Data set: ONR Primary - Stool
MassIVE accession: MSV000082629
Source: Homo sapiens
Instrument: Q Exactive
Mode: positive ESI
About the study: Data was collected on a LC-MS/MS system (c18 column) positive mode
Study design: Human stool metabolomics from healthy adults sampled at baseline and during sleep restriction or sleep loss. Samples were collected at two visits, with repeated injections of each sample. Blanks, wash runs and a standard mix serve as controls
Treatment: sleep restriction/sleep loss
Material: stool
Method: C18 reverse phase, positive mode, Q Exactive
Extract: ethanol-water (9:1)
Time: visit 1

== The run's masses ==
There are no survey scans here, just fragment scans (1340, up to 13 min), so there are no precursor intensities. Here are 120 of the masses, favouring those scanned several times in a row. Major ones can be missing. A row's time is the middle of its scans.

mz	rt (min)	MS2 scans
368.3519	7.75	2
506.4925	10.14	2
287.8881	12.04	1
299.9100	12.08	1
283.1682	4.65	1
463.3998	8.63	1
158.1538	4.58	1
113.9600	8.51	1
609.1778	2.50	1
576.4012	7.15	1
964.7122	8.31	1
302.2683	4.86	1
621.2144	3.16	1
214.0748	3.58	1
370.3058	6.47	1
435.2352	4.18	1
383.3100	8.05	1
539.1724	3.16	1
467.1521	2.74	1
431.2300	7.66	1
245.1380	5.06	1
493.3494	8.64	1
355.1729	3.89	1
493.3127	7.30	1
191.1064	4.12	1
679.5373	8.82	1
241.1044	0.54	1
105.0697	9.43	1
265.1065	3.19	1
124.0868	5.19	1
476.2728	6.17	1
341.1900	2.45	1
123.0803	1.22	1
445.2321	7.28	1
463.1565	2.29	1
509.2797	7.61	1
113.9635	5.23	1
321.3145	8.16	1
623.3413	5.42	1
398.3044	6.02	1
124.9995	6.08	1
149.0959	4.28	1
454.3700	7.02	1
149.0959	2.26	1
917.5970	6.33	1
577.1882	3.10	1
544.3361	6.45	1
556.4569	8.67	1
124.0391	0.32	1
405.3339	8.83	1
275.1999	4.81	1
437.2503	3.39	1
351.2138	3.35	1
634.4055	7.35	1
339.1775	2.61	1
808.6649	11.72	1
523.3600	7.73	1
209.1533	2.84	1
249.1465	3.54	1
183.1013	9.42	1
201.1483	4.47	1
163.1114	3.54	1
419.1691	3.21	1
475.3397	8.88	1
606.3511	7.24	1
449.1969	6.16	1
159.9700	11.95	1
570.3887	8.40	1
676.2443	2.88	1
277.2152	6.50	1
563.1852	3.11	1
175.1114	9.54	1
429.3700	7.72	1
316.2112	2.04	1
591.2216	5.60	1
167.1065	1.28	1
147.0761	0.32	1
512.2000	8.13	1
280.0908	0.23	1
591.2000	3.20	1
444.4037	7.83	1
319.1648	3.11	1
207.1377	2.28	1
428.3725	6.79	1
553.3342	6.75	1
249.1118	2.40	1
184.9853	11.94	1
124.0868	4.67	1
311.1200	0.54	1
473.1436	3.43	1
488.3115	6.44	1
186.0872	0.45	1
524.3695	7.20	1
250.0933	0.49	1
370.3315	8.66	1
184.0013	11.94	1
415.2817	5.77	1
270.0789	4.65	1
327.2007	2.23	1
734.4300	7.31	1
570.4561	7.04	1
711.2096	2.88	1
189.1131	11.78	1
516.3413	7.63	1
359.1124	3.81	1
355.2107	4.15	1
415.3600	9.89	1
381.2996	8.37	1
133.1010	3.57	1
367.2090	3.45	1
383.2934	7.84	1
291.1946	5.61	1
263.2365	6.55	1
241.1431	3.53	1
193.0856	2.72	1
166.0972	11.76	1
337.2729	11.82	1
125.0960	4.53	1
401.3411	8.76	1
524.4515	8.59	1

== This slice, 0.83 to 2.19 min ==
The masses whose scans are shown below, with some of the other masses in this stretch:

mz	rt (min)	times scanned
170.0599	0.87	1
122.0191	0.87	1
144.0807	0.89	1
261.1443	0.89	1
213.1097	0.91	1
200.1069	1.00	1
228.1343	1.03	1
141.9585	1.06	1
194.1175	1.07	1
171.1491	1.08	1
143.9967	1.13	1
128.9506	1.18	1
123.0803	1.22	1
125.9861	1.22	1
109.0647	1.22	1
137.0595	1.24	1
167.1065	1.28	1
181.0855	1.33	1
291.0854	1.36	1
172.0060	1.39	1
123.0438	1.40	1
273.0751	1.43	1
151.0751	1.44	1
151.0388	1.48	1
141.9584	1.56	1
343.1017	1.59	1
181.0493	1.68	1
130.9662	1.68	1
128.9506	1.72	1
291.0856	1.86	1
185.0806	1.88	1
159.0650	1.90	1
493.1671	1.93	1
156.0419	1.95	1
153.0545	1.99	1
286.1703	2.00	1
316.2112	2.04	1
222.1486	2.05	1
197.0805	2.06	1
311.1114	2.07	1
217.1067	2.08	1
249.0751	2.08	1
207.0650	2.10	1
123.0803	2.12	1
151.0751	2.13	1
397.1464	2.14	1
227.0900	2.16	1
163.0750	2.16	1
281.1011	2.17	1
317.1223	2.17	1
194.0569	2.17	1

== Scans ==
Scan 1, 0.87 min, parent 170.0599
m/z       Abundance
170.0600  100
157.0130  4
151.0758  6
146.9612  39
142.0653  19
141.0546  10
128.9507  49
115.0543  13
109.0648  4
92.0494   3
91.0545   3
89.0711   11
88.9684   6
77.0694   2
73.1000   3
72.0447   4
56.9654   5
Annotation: The ion is C11H8NO+. This scan alone may not settle the call.

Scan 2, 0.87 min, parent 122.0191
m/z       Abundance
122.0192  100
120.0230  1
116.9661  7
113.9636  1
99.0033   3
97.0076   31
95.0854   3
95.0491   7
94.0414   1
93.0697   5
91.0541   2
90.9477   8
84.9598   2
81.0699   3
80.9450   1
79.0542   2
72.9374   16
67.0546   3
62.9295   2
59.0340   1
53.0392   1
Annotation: Reads as inorganic or metal-containing ion. This scan alone may not settle the call. Estimated probability 0.78.

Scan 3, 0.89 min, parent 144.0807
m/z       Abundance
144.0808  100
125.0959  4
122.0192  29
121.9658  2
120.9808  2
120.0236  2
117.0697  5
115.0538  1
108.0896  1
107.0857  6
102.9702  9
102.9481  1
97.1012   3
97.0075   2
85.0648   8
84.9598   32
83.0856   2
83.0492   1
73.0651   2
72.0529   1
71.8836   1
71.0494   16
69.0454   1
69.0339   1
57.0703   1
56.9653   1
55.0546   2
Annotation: Tentative composition C10H10N+. May be an in-source fragment.

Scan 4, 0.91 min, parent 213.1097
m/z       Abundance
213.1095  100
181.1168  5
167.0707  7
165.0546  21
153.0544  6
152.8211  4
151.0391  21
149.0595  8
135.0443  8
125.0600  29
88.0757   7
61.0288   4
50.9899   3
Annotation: Low-mass fragments fit 167.0707 C9H11O3+, 153.0544 C8H9O3+, 88.0757 C4H10NO+, 61.0288 C2H5O2+. No confident formula. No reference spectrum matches.

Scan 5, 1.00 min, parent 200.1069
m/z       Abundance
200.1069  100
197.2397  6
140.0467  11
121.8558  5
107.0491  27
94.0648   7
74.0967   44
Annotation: Tentative composition C13H14NO+.

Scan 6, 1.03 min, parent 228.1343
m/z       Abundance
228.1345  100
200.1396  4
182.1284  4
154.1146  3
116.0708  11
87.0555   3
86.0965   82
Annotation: Likely formula C10H17N3O3 ([M+H]+, ion C10H18N3O3+). Estimated probability 0.76.
Structure candidates for C10H17N3O3 [M+H]+, most likely first: CCC(C)C(NC(=O)C=CC(=N)N)C(=O)O (in silico): 19% | other: 81%
Fragment ions: 228.1345: C10H18N3O3+ (precursor) | 200.1396: C9H18N3O2+ loss of CO | 182.1284: C9H16N3O+ loss of CH2O2 | 116.0708: C5H10NO2+ | 86.0965: C5H12N+

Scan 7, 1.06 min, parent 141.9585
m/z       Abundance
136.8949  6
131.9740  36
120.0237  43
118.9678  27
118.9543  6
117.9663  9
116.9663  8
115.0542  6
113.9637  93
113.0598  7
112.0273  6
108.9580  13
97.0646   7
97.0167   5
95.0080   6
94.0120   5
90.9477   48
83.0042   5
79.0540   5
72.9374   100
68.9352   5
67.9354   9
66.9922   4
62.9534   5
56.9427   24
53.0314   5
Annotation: Reads as inorganic or metal-containing ion. Estimated probability 0.80.

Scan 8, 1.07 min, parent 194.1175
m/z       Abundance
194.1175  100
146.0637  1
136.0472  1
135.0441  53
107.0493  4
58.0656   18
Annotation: Likely formula C11H16NO2 ([M]+, ion C11H16NO2+). Estimated probability 0.88.
Structure candidates for C11H16NO2 [M]+, most likely first: (4-carboxyphenyl)methyl-trimethylazanium, C[N+](C)(C)Cc1ccc(C(=O)O)cc1: 54% | (3-carboxyphenyl)methyl-trimethylazanium, C[N+](C)(C)Cc1cccc(C(=O)O)c1: 6% | other: 40%
Fragment ions: 194.1175: C11H16NO2+ (precursor) | 135.0441: C8H7O2+ loss of C3H9N | 107.0493: C7H7O+ loss of C4H9NO | 58.0656: C3H8N+

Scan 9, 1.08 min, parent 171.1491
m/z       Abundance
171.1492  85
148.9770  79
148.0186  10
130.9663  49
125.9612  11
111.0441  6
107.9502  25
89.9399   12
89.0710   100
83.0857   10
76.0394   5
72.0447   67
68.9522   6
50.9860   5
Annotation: Tentatively 3-Cyclohexyl-1,1-dimethylurea, CN(C)C(=O)NC1CCCCC1 (C9H18N2O, [M+H]+). Estimated probability 0.60.
Structure candidates for C9H18N2O [M+H]+, most likely first: 3-Cyclohexyl-1,1-dimethylurea, CN(C)C(=O)NC1CCCCC1: 60% | other: 40%
Fragment ions: 171.1492: C9H19N2O+ (precursor) | 89.0710: C3H9N2O+ loss of C6H10 | 83.0857: C6H11+ loss of C3H8N2O | 72.0447: C3H6NO+ loss of C6H13N

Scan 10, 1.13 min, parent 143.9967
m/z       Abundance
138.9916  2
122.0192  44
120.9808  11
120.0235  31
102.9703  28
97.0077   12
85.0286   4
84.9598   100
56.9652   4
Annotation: Reads as inorganic or metal-containing ion. This scan alone may not settle the call. Estimated probability 0.78.

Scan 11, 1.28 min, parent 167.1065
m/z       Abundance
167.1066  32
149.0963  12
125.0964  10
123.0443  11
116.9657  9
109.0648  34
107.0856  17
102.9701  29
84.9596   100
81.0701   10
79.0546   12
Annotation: Likely formula C10H14O2 ([M+H]+, ion C10H15O2+).

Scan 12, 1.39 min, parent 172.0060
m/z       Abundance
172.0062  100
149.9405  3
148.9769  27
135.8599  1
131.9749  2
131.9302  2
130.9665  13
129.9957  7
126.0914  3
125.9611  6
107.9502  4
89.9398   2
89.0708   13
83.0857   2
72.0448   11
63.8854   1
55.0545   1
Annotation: Mass differences fit C2H2O to 129.9957. No confident formula. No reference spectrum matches.

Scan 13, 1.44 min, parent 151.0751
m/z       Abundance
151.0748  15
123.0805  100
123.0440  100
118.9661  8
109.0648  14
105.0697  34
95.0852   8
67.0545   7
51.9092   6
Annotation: The ion is C9H11O2+. Estimated probability 1.00.
Fragment ions: 151.0748: C9H11O2+ (precursor) | 123.0805: C8H11O+ loss of CO | 123.0440: C7H7O2+ loss of C2H4 | 109.0648: C7H9O+ loss of C2H2O | 105.0697: C8H9+ loss of CH2O2 | 95.0852: C7H11+ loss of C2O2 | 67.0545: C5H7+ loss of C4H4O2

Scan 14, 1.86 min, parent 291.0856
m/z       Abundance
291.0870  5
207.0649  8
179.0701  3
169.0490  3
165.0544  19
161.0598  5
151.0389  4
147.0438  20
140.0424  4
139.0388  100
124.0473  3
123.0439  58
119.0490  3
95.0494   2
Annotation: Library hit: epicatechin; C15H14O6; [M+H]+; Oc1cc(O)c2c(c1)OC(c1ccc(O)c(O)c1)C(O)C2. The spectrum does not separate it from 3`,4,4`,5,7-Pentahydroxyflavan (Oc1cc(O)c2c(c1)OC(c1ccc(O)c(O)c1)CC2O). Belongs to Phenylpropanoids and polyketides / Flavonoids.
Fragment ions: 291.0870: C15H15O6+ (precursor) | 207.0649: C11H11O4+ loss of C4H4O2 | 179.0701: C10H11O3+ | 169.0490: C8H9O4+ | 165.0544: C9H9O3+ | 161.0598: C10H9O2+ | 151.0389: C8H7O3+ | 147.0438: C9H7O2+ | 139.0388: C7H7O3+ | 123.0439: C7H7O2+ | 119.0490: C8H7O+ | 95.0494: C6H7O+

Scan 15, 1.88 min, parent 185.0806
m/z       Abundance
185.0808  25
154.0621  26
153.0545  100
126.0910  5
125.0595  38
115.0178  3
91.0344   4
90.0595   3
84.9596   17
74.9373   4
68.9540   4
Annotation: [M+H]+ of C9H12O4; probably 3,4,5-Trimethoxyphenol, COc1cc(O)cc(OC)c1OC or a near isomer. Estimated probability 0.76.
Structure candidates for C9H12O4 [M+H]+, most likely first: 3,4,5-Trimethoxyphenol, COc1cc(O)cc(OC)c1OC: 26% | 2,3,5-trimethoxyphenol, COc1cc(O)c(OC)c(OC)c1: 6% | 2,4,5-trimethoxyphenol, COc1cc(OC)c(OC)cc1O: 6% | 2,4,6-Trimethoxyphenol, COc1cc(OC)c(O)c(OC)c1: 5% | other: 57%
Fragment ions: 185.0808: C9H13O4+ (precursor) | 154.0621: C8H10O3+• | 153.0545: C8H9O3+ loss of CH4O | 125.0595: C7H9O2+ loss of C2H4O2

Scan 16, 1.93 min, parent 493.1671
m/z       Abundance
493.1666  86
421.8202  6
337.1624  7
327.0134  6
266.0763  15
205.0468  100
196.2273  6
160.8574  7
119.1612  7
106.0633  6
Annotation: Likely formula C22H30O11 ([M+Na]+, ion C22H30NaO11+). This scan alone may not settle the call. Estimated probability 0.91.
Structure candidates for C22H30O11 [M+Na]+, most likely first: COc1cc(C(O)C(CO)Oc2c(OC)cc(C(O)C(O)CO)cc2OC)cc(OC)c1O (in silico): 16% | other: 84%
Fragment ions: 493.1666: C22H30NaO11+ (precursor) | 337.1624: C16H26NaO6+ | 266.0763: C11H15NaO6+• | 205.0468: C9H10NaO4+

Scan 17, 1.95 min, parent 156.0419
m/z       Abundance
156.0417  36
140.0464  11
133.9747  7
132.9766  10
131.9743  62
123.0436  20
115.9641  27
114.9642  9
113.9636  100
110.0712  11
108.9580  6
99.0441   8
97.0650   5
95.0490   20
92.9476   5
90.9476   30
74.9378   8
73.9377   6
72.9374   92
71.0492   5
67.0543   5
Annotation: Low-mass fragments fit 99.0441 C5H7O2+, 95.0490 C6H7O+. No confident formula. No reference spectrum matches.

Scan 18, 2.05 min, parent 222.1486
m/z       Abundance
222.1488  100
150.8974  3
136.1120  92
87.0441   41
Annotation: Tentative composition C13H20NO2+. Estimated probability 0.89.
Fragment ions: 222.1488: C13H20NO2+ (precursor) | 136.1120: C9H14N+ loss of C4H6O2 | 87.0441: C4H7O2+

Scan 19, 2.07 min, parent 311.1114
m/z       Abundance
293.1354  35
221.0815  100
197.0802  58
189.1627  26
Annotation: Tentative composition C15H19O7+. Estimated probability 0.88.
Fragment ions: 221.0815: C12H13O4+ loss of C3H6O3 | 197.0802: C10H13O4+

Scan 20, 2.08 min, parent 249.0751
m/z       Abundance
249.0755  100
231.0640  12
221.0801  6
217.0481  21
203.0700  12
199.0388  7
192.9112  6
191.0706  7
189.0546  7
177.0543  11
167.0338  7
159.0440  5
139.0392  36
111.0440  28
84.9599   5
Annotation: Likely formula C13H12O5 ([M+H]+, ion C13H13O5+). Estimated probability 0.85.
Fragment ions: 249.0755: C13H13O5+ (precursor) | 221.0801: C12H13O4+ loss of CO | 203.0700: C12H11O3+ loss of CH2O2 | 199.0388: C12H7O3+ | 191.0706: C11H11O3+ loss of C2H2O2 | 189.0546: C11H9O3+ loss of C2H4O2 | 177.0543: C10H9O3+ loss of C3H4O2 | 167.0338: C8H7O4+ loss of C5H6O | 159.0440: C10H7O2+ loss of C3H6O3 | 139.0392: C7H7O3+ | 111.0440: C6H7O2+

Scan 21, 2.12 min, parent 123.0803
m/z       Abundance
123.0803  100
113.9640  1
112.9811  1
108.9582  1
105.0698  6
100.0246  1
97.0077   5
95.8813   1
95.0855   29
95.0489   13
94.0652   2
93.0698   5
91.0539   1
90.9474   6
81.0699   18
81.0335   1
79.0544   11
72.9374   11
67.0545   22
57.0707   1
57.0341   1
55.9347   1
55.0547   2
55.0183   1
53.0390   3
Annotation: The ion is C8H11O+. Estimated probability 1.00.
Fragment ions: 123.0803: C8H11O+ (precursor) | 105.0698: C8H9+ loss of H2O | 95.0855: C7H11+ loss of CO | 95.0489: C6H7O+ loss of C2H4 | 93.0698: C7H9+ loss of CH2O | 81.0699: C6H9+ loss of C2H2O | 81.0335: C5H5O+ loss of C3H6 | 79.0544: C6H7+ loss of C2H4O | 67.0545: C5H7+ loss of C3H4O | 55.0547: C4H7+ loss of C4H4O | 55.0183: C3H3O+ loss of C5H8 | 53.0390: C4H5+ loss of C4H6O

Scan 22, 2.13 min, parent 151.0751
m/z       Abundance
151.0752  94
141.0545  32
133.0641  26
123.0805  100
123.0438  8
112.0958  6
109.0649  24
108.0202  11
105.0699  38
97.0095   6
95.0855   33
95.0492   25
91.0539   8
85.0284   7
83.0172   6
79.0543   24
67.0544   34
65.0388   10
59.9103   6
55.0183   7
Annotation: The ion is C9H11O2+. May be an in-source fragment. Estimated probability 1.00.
Fragment ions: 151.0752: C9H11O2+ (precursor) | 133.0641: C9H9O+ loss of H2O | 123.0805: C8H11O+ loss of CO | 123.0438: C7H7O2+ loss of C2H4 | 109.0649: C7H9O+ loss of C2H2O | 108.0202: C6H4O2+• | 105.0699: C8H9+ loss of CH2O2 | 95.0855: C7H11+ loss of C2O2 | 95.0492: C6H7O+ loss of C3H4O | 91.0539: C7H7+ loss of C2H4O2 | 85.0284: C4H5O2+ loss of C5H6 | 79.0543: C6H7+ loss of C3H4O2 | 67.0544: C5H7+ loss of C4H4O2 | 65.0388: C5H5+ loss of C4H6O2 | 55.0183: C3H3O+ loss of C6H8O

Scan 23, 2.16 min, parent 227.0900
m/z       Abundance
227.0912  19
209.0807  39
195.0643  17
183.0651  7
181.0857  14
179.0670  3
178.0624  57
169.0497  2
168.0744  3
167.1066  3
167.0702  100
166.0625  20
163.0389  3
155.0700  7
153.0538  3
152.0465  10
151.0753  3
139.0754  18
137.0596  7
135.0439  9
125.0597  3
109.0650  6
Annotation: Likely formula C11H14O5 ([M+H]+, ion C11H15O5+). Estimated probability 0.82.
Fragment ions: 227.0912: C11H15O5+ (precursor) | 209.0807: C11H13O4+ loss of H2O | 195.0643: C10H11O4+ loss of CH4O | 183.0651: C9H11O4+ loss of C2H4O | 181.0857: C10H13O3+ loss of CH2O2 | 178.0624: C10H10O3+• | 167.0702: C9H11O3+ loss of C2H4O2 | 166.0625: C9H10O3+• | 155.0700: C8H11O3+ loss of C3H4O2 | 152.0465: C8H8O3+• | 139.0754: C8H11O2+ loss of C3H4O3 | 137.0596: C8H9O2+ loss of C3H6O3 | 135.0439: C8H7O2+ loss of C3H8O3 | 109.0650: C7H9O+

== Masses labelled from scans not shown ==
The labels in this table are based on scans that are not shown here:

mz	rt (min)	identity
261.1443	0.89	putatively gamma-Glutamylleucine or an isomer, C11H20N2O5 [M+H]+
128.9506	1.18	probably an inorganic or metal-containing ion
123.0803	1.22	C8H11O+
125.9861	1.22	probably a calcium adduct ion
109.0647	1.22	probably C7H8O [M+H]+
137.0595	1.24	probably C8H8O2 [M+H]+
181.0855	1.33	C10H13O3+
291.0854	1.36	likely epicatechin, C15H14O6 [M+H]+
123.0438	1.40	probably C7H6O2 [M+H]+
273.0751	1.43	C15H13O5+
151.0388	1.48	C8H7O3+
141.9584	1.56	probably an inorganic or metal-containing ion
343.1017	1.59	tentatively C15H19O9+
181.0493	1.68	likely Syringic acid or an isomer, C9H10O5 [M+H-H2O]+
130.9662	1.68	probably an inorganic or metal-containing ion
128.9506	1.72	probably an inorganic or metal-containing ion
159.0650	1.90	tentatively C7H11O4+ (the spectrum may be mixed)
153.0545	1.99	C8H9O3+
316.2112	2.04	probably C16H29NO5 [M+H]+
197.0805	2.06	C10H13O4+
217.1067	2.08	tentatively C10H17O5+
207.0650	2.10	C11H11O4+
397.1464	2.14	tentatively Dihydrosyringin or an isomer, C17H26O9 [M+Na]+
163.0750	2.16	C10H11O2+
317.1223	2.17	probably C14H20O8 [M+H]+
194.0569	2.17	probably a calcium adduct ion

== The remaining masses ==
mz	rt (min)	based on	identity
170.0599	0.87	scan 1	probably C11H8NO+
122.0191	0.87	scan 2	probably an inorganic or metal-containing ion
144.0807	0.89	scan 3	tentatively C10H10N+
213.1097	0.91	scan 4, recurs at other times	unknown (perhaps background, or a peak's tail)
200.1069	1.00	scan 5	tentatively C13H14NO+
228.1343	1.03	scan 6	probably C10H17N3O3 [M+H]+
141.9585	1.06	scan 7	probably an inorganic or metal-containing ion
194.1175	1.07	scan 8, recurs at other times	probably C11H16NO2 [M]+ (perhaps background, or a peak's tail)
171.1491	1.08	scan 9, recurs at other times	tentatively 3-Cyclohexyl-1,1-dimethylurea, C9H18N2O [M+H]+ (perhaps background, or a peak's tail)
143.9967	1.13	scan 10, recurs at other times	probably an inorganic or metal-containing ion (perhaps background, or a peak's tail)
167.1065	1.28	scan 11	probably C10H14O2 [M+H]+
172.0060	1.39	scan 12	unknown
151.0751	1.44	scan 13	C9H11O2+
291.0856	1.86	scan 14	putatively epicatechin or an isomer, C15H14O6 [M+H]+
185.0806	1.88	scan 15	likely 3,4,5-Trimethoxyphenol or an isomer, C9H12O4 [M+H]+
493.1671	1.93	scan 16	probably C22H30O11 [M+Na]+
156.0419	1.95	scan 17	unknown
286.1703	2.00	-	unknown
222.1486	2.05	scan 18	tentatively C13H20NO2+
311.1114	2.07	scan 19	tentatively C15H19O7+
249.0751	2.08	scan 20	probably C13H12O5 [M+H]+
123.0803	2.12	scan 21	C8H11O+
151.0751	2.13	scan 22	C9H11O2+
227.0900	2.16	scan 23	probably C11H14O5 [M+H]+
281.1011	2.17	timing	probably [M+H-2H2O]+ of the molecule that gives 317.1223 (C14H20O8)

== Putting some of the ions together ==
- At 2.17 min, 2 masses probably come from one molecule, C14H20O8: 317.1223 [M+H]+ and 281.1011 [M+H-2H2O]+.